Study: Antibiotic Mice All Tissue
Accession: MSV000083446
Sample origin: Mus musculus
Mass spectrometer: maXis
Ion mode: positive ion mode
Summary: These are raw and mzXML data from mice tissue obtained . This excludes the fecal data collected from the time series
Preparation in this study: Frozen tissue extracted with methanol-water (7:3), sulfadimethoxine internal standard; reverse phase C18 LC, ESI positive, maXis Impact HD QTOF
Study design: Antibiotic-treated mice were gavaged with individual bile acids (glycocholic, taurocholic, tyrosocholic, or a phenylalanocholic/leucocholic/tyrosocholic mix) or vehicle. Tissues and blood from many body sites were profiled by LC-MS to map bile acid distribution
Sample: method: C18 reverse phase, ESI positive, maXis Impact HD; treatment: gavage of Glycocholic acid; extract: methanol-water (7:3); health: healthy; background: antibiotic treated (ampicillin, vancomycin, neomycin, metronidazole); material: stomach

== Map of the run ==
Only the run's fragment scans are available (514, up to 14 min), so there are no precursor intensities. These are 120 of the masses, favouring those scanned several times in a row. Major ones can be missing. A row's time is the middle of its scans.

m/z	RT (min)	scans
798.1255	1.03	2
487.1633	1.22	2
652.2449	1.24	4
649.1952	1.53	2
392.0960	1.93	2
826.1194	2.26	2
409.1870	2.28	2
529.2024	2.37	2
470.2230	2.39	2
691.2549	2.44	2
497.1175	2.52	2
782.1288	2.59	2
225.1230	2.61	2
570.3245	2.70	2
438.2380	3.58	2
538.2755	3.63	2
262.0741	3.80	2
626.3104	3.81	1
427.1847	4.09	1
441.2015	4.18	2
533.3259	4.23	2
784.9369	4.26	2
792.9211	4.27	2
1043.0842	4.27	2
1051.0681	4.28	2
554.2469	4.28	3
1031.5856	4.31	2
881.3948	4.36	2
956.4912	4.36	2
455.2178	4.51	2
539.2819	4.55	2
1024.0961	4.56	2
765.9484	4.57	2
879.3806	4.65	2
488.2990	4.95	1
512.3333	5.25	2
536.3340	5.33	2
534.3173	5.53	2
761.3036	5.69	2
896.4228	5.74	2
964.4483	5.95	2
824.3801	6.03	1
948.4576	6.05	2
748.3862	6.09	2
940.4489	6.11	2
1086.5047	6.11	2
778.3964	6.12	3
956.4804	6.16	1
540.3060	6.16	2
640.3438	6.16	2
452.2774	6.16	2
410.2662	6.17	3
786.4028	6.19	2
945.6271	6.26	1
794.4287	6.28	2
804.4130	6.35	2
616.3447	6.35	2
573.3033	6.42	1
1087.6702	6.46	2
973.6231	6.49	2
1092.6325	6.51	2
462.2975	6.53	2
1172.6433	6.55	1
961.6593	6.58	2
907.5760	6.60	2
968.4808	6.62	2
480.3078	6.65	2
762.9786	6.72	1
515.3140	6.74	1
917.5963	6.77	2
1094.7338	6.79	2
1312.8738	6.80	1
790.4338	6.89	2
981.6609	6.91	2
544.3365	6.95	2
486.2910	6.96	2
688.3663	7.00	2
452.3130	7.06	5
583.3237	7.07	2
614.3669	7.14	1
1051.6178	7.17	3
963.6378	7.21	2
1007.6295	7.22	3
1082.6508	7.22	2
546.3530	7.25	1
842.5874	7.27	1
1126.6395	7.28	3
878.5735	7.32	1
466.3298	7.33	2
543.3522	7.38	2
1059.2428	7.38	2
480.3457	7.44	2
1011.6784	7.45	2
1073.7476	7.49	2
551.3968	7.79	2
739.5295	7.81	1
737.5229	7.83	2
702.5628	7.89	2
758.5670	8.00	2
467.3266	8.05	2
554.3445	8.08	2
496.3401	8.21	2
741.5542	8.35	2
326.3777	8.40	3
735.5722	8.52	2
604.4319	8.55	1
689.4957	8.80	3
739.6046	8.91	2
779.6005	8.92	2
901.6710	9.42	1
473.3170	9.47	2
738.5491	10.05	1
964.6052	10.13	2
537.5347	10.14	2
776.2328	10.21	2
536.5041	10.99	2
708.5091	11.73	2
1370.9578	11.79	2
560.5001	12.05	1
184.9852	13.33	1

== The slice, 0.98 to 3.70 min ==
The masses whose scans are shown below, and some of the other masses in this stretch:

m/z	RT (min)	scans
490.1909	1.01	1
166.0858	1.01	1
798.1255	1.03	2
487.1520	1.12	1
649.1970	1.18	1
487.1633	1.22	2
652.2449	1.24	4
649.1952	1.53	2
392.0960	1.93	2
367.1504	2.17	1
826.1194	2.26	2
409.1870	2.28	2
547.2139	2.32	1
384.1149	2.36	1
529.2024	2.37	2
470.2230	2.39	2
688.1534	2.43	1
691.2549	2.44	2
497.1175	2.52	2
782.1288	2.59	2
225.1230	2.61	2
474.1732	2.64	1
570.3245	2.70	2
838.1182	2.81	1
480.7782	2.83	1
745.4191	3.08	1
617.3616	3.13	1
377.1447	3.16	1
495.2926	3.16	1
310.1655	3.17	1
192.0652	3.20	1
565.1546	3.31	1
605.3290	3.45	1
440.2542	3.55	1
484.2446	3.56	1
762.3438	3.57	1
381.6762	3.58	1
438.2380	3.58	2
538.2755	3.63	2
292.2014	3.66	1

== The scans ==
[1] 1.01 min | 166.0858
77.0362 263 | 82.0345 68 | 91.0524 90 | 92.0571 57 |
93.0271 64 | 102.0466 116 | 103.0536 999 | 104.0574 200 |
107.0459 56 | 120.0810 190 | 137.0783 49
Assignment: Tentatively Phenylalanine, NC(Cc1ccccc1)C(=O)O or a related isomer (C9H11NO2, [M+H]+). A better scan would help confirm this. (p = 0.50).
Possible structures for C9H11NO2 [M+H]+ (probability):
- Phenylalanine, NC(Cc1ccccc1)C(=O)O (29%)
- not listed (71%)
Fragment ions:
- 102.0466 C8H6+•
- 103.0536 C8H7+ loss of CH5NO2
- 120.0810 C8H10N+ loss of CH2O2

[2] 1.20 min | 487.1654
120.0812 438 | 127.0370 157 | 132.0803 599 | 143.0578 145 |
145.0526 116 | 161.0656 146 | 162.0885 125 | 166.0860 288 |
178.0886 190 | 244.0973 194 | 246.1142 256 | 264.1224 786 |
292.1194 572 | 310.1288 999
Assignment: By mass alone: 132.0803 C9H10N+, 120.0812 C8H10N+. Commonly read as 120.0812 (phenylalanine immonium), though other structures fit.

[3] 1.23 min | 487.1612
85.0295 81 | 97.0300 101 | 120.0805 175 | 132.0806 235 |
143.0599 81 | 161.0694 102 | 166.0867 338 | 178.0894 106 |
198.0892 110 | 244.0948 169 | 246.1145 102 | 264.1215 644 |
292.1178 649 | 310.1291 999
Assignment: By mass alone: 166.0867 C9H12NO2+, 143.0599 C9H7N2+, 132.0806 C9H10N+, 120.0805 C8H10N+. Commonly read as 120.0805 (phenylalanine immonium), though other structures fit.

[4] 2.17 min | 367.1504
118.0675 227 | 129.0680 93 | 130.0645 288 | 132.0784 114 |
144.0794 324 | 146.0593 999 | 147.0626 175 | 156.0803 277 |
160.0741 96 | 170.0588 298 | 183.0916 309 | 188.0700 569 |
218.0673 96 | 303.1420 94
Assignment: [M+H]+ of C17H22N2O7; probably 1-beta-D-Glucopyranosyl-L-tryptophan, NC(Cc1cn(C2OC(CO)C(O)C(O)C2O)c2ccccc12)C(=O)O or a near isomer. (p = 0.82). Likely class: Nucleoside and nucleotide analogues.
Possible structures for C17H22N2O7 [M+H]+ (probability):
- 1-beta-D-Glucopyranosyl-L-tryptophan, NC(Cc1cn(C2OC(CO)C(O)C(O)C2O)c2ccccc12)C(=O)O (33%)
- Tryptophan 2-C-mannoside, NC(Cc1c(C2OC(CO)C(O)C(O)C2O)[nH]c2ccccc12)C(=O)O (25%)
- NC(Cc1c[nH]c2ccccc12)C(=O)OC1C(O)OC(CO)C(O)C1O (5%)
- O=C(O)C(Cc1c[nH]c2ccccc12)NC1OC(CO)C(O)C(O)C1O (3%)
- not listed (34%)
Fragment ions:
- 130.0645 C9H8N+
- 146.0593 C9H8NO+
- 156.0803 C11H10N+
- 170.0588 C11H8NO+
- 183.0916 C12H11N2+
- 188.0700 C11H10NO2+

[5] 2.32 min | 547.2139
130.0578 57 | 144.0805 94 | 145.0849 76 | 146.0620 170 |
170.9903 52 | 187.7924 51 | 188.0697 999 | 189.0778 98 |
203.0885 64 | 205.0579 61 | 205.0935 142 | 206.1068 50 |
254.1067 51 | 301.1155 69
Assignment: Best ion formula, uncertain: C23H35N2O13+. Another ion of the same compound would help confirm this. (p = 0.73).
Fragment ions:
- 144.0805 C10H10N+
- 145.0849 C7H13O3+
- 188.0697 C11H10NO2+

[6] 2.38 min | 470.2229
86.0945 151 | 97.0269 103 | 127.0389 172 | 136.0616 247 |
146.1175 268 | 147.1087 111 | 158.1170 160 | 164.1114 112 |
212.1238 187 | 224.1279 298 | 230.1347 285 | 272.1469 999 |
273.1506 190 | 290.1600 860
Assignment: Neutral losses: C6H12O6 to 290.1600, C12H20O10 to 146.1175. By mass alone: 146.1175 C7H16NO2+, 127.0389 C6H7O3+.

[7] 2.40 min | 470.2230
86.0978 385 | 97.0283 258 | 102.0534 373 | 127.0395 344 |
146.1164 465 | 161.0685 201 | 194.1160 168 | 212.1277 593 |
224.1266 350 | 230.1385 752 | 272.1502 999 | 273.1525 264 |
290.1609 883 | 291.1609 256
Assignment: Neutral losses: C6H12O6 to 290.1609, C12H20O10 to 146.1164. By mass alone: 127.0395 C6H7O3+, 97.0283 C5H5O2+.

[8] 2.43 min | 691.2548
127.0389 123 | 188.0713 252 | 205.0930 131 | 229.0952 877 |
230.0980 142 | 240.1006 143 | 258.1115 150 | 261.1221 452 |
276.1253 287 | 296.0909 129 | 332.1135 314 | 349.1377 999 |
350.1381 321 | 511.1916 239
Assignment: Likely formula C29H42N2O17 ([M+H]+, ion C29H43N2O17+). (p = 0.88).
Fragment ions:
- 127.0389 C6H7O3+
- 240.1006 C15H14NO2+
- 258.1115 C15H16NO3+
- 261.1221 C14H17N2O3+
- 276.1253 C18H16N2O+•
- 296.0909 C17H14NO4+
- 332.1135 C17H18NO6+
- 349.1377 C17H21N2O6+
- 511.1916 C23H31N2O11+

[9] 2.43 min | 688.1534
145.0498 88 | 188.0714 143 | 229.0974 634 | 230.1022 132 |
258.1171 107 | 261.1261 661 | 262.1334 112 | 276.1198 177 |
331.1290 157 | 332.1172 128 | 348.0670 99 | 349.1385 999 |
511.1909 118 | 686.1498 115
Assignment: 3'-Dephosphocoenzyme A, CC(C)(COP(=O)(O)OP(=O)(O)OCC1OC(n2cnc3c(N)ncnc32)C(O)C1O)C(O)C(=O)NCCC(=O)NCCS; C21H35N7O13P2S, [M+H]+. No standard was run. A better scan would help confirm this. (p = 0.92).
Possible structures for C21H35N7O13P2S [M+H]+ (probability):
- 3'-Dephosphocoenzyme A, CC(C)(COP(=O)(O)OP(=O)(O)OCC1OC(n2cnc3c(N)ncnc32)C(O)C1O)C(O)C(=O)NCCC(=O)NCCS (92%)
- not listed (8%)

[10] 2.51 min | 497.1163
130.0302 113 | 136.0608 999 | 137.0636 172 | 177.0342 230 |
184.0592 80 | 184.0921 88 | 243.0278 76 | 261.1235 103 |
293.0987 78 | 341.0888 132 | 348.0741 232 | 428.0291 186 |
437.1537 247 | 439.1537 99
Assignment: Likely formula C18H21N6O9P ([M+H]+, ion C18H22N6O9P+). (p = 0.76).
Possible structures for C18H21N6O9P [M+H]+ (probability):
- 2-Amino-3-hydroxy-4-methylbenzoyl-AMP, Cc1ccc(C(=O)OP(=O)(O)OCC2OC(n3cnc4c(N)ncnc43)C(O)C2O)c(N)c1O (44%)
- Cc1ncc(COP(=O)(O)OC2C(CO)OC(n3cnc4c(N)ncnc43)C2O)c(C=O)c1O (3%)
- not listed (53%)
Fragment ions:
- 184.0921 C4H14N3O5+
- 348.0741 C15H15N3O5P+

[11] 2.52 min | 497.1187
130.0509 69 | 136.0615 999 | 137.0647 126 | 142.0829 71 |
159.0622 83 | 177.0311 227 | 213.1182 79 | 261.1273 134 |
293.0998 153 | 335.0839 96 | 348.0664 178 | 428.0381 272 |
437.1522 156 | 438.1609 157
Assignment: Best ion formula, uncertain: C18H22N6O9P+. (p = 0.69).
Possible structures for C18H21N6O9P [M+H]+ (probability):
- 2-Amino-3-hydroxy-4-methylbenzoyl-AMP, Cc1ccc(C(=O)OP(=O)(O)OCC2OC(n3cnc4c(N)ncnc43)C(O)C2O)c(N)c1O (40%)
- Cc1ncc(COP(=O)(O)OC2C(CO)OC(n3cnc4c(N)ncnc43)C2O)c(C=O)c1O (3%)
- not listed (57%)
Fragment ions:
- 136.0615 C5H6N5+

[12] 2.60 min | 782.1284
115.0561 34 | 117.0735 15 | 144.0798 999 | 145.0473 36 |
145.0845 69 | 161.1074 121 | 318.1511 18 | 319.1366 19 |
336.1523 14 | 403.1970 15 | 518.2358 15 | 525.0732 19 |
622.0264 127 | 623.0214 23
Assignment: By mass alone: 161.1074 C10H13N2+, 144.0798 C10H10N+.

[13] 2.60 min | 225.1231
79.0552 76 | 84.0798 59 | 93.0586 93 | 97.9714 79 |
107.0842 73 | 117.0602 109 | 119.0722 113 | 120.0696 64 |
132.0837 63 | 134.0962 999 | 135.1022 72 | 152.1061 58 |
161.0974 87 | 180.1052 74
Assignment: Best ion formula, uncertain: C11H17N2O3+. (p = 0.77).
Fragment ions:
- 84.0798 C5H10N+
- 119.0722 C8H9N+•
- 134.0962 C9H12N+ loss of C2H5NO3
- 152.1061 C9H14NO+ loss of C2H3NO2

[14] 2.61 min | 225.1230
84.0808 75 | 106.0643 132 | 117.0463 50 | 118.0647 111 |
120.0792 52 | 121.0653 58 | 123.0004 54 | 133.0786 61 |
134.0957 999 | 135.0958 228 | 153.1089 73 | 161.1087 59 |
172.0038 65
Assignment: Best ion formula, uncertain: C11H17N2O3+. (p = 0.63).
Fragment ions:
- 84.0808 C5H10N+
- 106.0643 C7H8N+
- 118.0647 C8H8N+
- 121.0653 C8H9O+
- 134.0957 C9H12N+ loss of C2H5NO3

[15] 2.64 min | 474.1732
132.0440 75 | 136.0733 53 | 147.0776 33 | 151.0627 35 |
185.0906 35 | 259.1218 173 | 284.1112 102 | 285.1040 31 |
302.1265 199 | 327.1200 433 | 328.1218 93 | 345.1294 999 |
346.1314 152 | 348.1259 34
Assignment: Likely Folinic acid, Nc1nc(=O)c2c([nH]1)NCC(CNc1ccc(C(=O)NC(CCC(=O)O)C(=O)O)cc1)N2C=O (C20H23N7O7, [M+H]+). (p = 0.73). Likely class: Carboxylic acids and derivatives.
Possible structures for C20H23N7O7 [M+H]+ (probability):
- Folinic acid, Nc1nc(=O)c2c([nH]1)NCC(CNc1ccc(C(=O)NC(CCC(=O)O)C(=O)O)cc1)N2C=O (73%)
- CN1C(=O)c2nc(N)nc(=O)n2CC1CNc1ccc(C(=O)NC(CCC(=O)O)C(=O)O)cc1 (5%)
- 10-Formyltetrahydrofolate, Nc1nc2c(c(=O)[nH]1)NC(CN(C=O)c1ccc(C(=O)NC(CCC(=O)O)C(=O)O)cc1)CN2 (3%)
- not listed (19%)
Fragment ions:
- 132.0440 C8H6NO+
- 284.1112 C13H18NO6+
- 327.1200 C15H15N6O3+ (*C(=O)c1ccc(NCC2CNc3[nH]c(N)nc(=O)c3N2C=O)cc1)
- 345.1294 C15H17N6O4+

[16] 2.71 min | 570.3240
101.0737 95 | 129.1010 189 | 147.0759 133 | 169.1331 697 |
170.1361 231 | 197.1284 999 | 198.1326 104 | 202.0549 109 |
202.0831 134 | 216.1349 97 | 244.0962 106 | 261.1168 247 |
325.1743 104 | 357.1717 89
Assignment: Likely formula C25H43N7O8 ([M+H]+, ion C25H44N7O8+). (p = 0.90). Likely class: Polypeptides. A better scan would help confirm this.
Fragment ions:
- 129.1010 C6H13N2O+
- 147.0759 C5H11N2O3+
- 169.1331 C9H17N2O+
- 197.1284 C10H17N2O2+
- 202.0549 C4H12NO8+
- 202.0831 C8H8N7+
- 244.0962 C14H14NO3+
- 261.1168 C7H15N7O4+•
- 325.1743 C16H25N2O5+
- 357.1717 C10H25N6O8+

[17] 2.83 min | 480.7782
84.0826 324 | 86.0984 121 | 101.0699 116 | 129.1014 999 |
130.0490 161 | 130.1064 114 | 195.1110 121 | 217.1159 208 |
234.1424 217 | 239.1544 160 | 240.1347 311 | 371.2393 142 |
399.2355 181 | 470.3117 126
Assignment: By mass alone: 130.0490 C5H8NO3+, 101.0699 C4H9N2O+.

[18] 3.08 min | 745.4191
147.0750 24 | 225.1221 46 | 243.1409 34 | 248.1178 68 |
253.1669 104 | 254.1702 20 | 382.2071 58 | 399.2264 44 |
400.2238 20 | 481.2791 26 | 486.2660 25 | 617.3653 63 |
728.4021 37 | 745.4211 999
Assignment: Best formula C37H54F2N8O6 as [M+H]+; not identified further.
Fragment ions:
- 253.1669 C9H22FN4O3+
- 745.4211 C37H55F2N8O6+ (precursor)

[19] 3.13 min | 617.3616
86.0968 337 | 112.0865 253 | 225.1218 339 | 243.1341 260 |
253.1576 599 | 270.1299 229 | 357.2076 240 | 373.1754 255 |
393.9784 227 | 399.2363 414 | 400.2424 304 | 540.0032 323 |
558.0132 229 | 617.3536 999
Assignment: By mass alone: 112.0865 C5H10N3+, 86.0968 C5H12N+. Commonly read as 86.0968 (leucine or isoleucine immonium), though other structures fit.

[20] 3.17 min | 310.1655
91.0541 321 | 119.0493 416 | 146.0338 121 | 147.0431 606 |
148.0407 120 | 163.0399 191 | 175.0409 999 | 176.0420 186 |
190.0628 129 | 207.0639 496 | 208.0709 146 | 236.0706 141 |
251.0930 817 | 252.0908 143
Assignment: Ion formula C16H24NO5+; adduct and structure open.

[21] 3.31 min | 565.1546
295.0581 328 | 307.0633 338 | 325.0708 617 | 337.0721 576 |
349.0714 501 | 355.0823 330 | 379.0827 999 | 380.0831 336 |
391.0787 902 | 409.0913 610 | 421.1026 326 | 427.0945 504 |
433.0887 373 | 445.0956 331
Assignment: Ion formula C26H29O14+; adduct and structure open.

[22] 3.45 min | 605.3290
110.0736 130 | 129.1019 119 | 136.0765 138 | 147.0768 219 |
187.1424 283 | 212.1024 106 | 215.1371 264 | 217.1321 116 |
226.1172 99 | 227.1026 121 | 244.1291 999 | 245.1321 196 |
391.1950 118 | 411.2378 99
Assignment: Best ion formula, uncertain: C29H45N6O8+. (p = 0.78).
Fragment ions:
- 129.1019 C6H13N2O+
- 147.0768 C5H11N2O3+
- 212.1024 C9H14N3O3+
- 217.1321 C13H17N2O+
- 226.1172 C10H16N3O3+
- 244.1291 C10H18N3O4+
- 391.1950 C19H27N4O5+

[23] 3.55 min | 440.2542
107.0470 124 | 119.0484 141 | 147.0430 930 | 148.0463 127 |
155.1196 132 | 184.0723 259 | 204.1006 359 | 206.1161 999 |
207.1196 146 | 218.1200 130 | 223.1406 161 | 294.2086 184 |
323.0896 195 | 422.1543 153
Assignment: Likely formula C25H33N3O4 ([M+H]+, ion C25H34N3O4+). (p = 0.78).
Possible structures for C25H33N3O4 [M+H]+ (probability):
- O=C(C=Cc1ccc(O)cc1)NCCCCNCCCNC(=O)CCc1ccc(O)cc1 (in silico) (12%)
- O=C(C=Cc1ccc(O)cc1)NCCCNCCCCNC(=O)CCc1ccc(O)cc1 (in silico) (9%)
- not listed (79%)
Fragment ions:
- 107.0470 C5H5N3+•
- 119.0484 C8H7O+
- 147.0430 C9H7O2+
- 204.1006 C12H14NO2+
- 206.1161 C12H16NO2+
- 294.2086 C20H26N2+•

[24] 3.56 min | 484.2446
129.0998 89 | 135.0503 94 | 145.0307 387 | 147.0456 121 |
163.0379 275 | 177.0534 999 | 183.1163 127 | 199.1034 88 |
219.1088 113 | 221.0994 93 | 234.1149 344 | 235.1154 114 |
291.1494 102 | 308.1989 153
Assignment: [M+H]+ of C26H33N3O6; probably Caffeoyl,feruloyl-spermidine, COc1cc(C=CC(=O)NCCCCNCCCNC(=O)C=Cc2ccc(O)c(O)c2)ccc1O or a near isomer. (p = 0.76).
Possible structures for C26H33N3O6 [M+H]+ (probability):
- Caffeoyl,feruloyl-spermidine, COc1cc(C=CC(=O)NCCCCNCCCNC(=O)C=Cc2ccc(O)c(O)c2)ccc1O (8%)
- COc1cc(C=CC(=O)NCCCNCCCCNC(=O)C=Cc2ccc(O)c(O)c2)ccc1O (in silico) (4%)
- COc1cc(C=CC(=O)N(CCCCNCCCN)C(=O)C=Cc2ccc(O)c(O)c2)ccc1O (3%)
- not listed (85%)
Fragment ions:
- 163.0379 C9H7O3+
- 177.0534 C10H9O3+
- 183.1163 C14H15+
- 234.1149 C16H14N2+•
- 291.1494 C19H19N2O+
- 308.1989 C21H26NO+

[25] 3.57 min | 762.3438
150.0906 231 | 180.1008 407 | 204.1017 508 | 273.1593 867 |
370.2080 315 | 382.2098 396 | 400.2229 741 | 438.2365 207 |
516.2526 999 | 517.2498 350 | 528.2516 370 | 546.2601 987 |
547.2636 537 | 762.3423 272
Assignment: Best ion formula, uncertain: C37H52N3O14+. (p = 0.58).
Fragment ions:
- 150.0906 C9H12NO+
- 180.1008 C10H14NO2+
- 204.1017 C12H14NO2+
- 273.1593 C16H21N2O2+
- 370.2080 C15H32NO9+
- 382.2098 C22H28N3O3+
- 400.2229 C22H30N3O4+
- 438.2365 C25H32N3O4+
- 516.2526 C23H38N3O10+
- 517.2498 C21H41O14+
- 547.2636 C28H39N2O9+
- 762.3423 C37H52N3O14+ (precursor)

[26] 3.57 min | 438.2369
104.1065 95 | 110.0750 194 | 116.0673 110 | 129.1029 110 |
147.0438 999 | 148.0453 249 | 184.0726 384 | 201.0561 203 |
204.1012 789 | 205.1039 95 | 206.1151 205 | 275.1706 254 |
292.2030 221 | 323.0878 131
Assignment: By mass alone: 104.1065 C5H14NO+. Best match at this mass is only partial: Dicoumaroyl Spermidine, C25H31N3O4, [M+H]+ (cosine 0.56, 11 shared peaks).

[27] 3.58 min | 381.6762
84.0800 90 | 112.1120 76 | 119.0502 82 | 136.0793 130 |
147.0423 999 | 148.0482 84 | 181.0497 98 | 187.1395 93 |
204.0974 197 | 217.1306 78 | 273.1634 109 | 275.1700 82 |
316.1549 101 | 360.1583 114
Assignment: By mass alone: 112.1120 C7H14N+, 84.0800 C5H10N+.

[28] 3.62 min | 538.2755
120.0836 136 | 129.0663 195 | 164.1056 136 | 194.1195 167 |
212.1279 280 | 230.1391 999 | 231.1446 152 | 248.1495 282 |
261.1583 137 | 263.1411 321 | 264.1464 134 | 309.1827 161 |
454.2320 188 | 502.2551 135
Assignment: Best ion formula, uncertain: C26H40N3O9+. (p = 0.59).
Possible structures for C26H39N3O9 [M+H]+ (probability):
- CC(C)CC(NCC(=O)C(O)C(O)C(O)CO)C(=O)N1CCCC1C(=O)NC(Cc1ccccc1)C(=O)O (in silico) (12%)
- not listed (88%)
Fragment ions:
- 129.0663 C5H9N2O2+
- 164.1056 C10H14NO+
- 212.1279 C11H18NO3+
- 230.1391 C11H20NO4+
- 248.1495 C11H22NO5+
- 261.1583 C15H21N2O2+
- 454.2320 C25H32N3O5+
- 502.2551 C26H36N3O7+ loss of 2 H2O

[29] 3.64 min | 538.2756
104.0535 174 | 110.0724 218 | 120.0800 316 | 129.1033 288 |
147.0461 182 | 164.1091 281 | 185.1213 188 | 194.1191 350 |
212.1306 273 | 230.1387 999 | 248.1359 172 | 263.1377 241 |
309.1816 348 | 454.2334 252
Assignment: By mass alone: 120.0800 C8H10N+. Commonly read as 120.0800 (phenylalanine immonium), though other structures fit.

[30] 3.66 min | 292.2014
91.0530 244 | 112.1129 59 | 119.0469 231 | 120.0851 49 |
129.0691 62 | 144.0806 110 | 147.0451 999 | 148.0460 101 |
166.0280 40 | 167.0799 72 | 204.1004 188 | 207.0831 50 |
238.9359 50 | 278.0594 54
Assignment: Ion formula C16H26N3O2+; adduct and structure open. May be an in-source fragment.

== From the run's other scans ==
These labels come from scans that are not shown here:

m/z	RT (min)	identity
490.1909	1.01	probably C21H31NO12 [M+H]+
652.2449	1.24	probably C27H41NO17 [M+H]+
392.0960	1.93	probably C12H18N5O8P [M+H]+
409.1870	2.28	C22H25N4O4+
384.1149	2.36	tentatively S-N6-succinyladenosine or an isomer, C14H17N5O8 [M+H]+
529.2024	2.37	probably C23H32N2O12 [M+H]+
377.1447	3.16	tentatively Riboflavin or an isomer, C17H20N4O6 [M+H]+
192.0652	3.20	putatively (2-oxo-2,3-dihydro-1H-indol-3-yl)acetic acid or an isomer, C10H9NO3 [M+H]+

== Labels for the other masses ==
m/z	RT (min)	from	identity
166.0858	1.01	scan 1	tentatively Phenylalanine or an isomer, C9H11NO2 [M+H]+
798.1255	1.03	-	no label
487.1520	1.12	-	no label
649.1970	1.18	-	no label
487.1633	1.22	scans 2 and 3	no label
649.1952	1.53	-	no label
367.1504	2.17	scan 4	likely 1-beta-D-Glucopyranosyl-L-tryptophan or an isomer, C17H22N2O7 [M+H]+
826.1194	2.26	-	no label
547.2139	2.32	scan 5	tentatively C23H35N2O13+
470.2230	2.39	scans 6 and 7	no label
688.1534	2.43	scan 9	likely 3'-Dephosphocoenzyme A, C21H35N7O13P2S [M+H]+
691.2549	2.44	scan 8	probably C29H42N2O17 [M+H]+
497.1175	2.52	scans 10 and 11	probably C18H21N6O9P [M+H]+
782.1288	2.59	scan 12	no label
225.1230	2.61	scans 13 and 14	tentatively C11H17N2O3+
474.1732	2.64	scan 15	likely Folinic acid, C20H23N7O7 [M+H]+
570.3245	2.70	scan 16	probably C25H43N7O8 [M+H]+
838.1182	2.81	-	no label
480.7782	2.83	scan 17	no label
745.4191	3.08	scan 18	probably C37H54F2N8O6 [M+H]+
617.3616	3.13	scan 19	no label
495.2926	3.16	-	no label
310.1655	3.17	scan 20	probably C16H24NO5+
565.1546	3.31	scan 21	probably C26H29O14+
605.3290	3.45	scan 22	tentatively C29H45N6O8+
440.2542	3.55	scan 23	probably C25H33N3O4 [M+H]+
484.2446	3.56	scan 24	likely Caffeoyl,feruloyl-spermidine or an isomer, C26H33N3O6 [M+H]+
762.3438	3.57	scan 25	tentatively C37H52N3O14+
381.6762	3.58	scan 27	no label
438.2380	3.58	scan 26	no label
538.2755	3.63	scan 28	tentatively C26H40N3O9+
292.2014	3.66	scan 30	probably C16H26N3O2+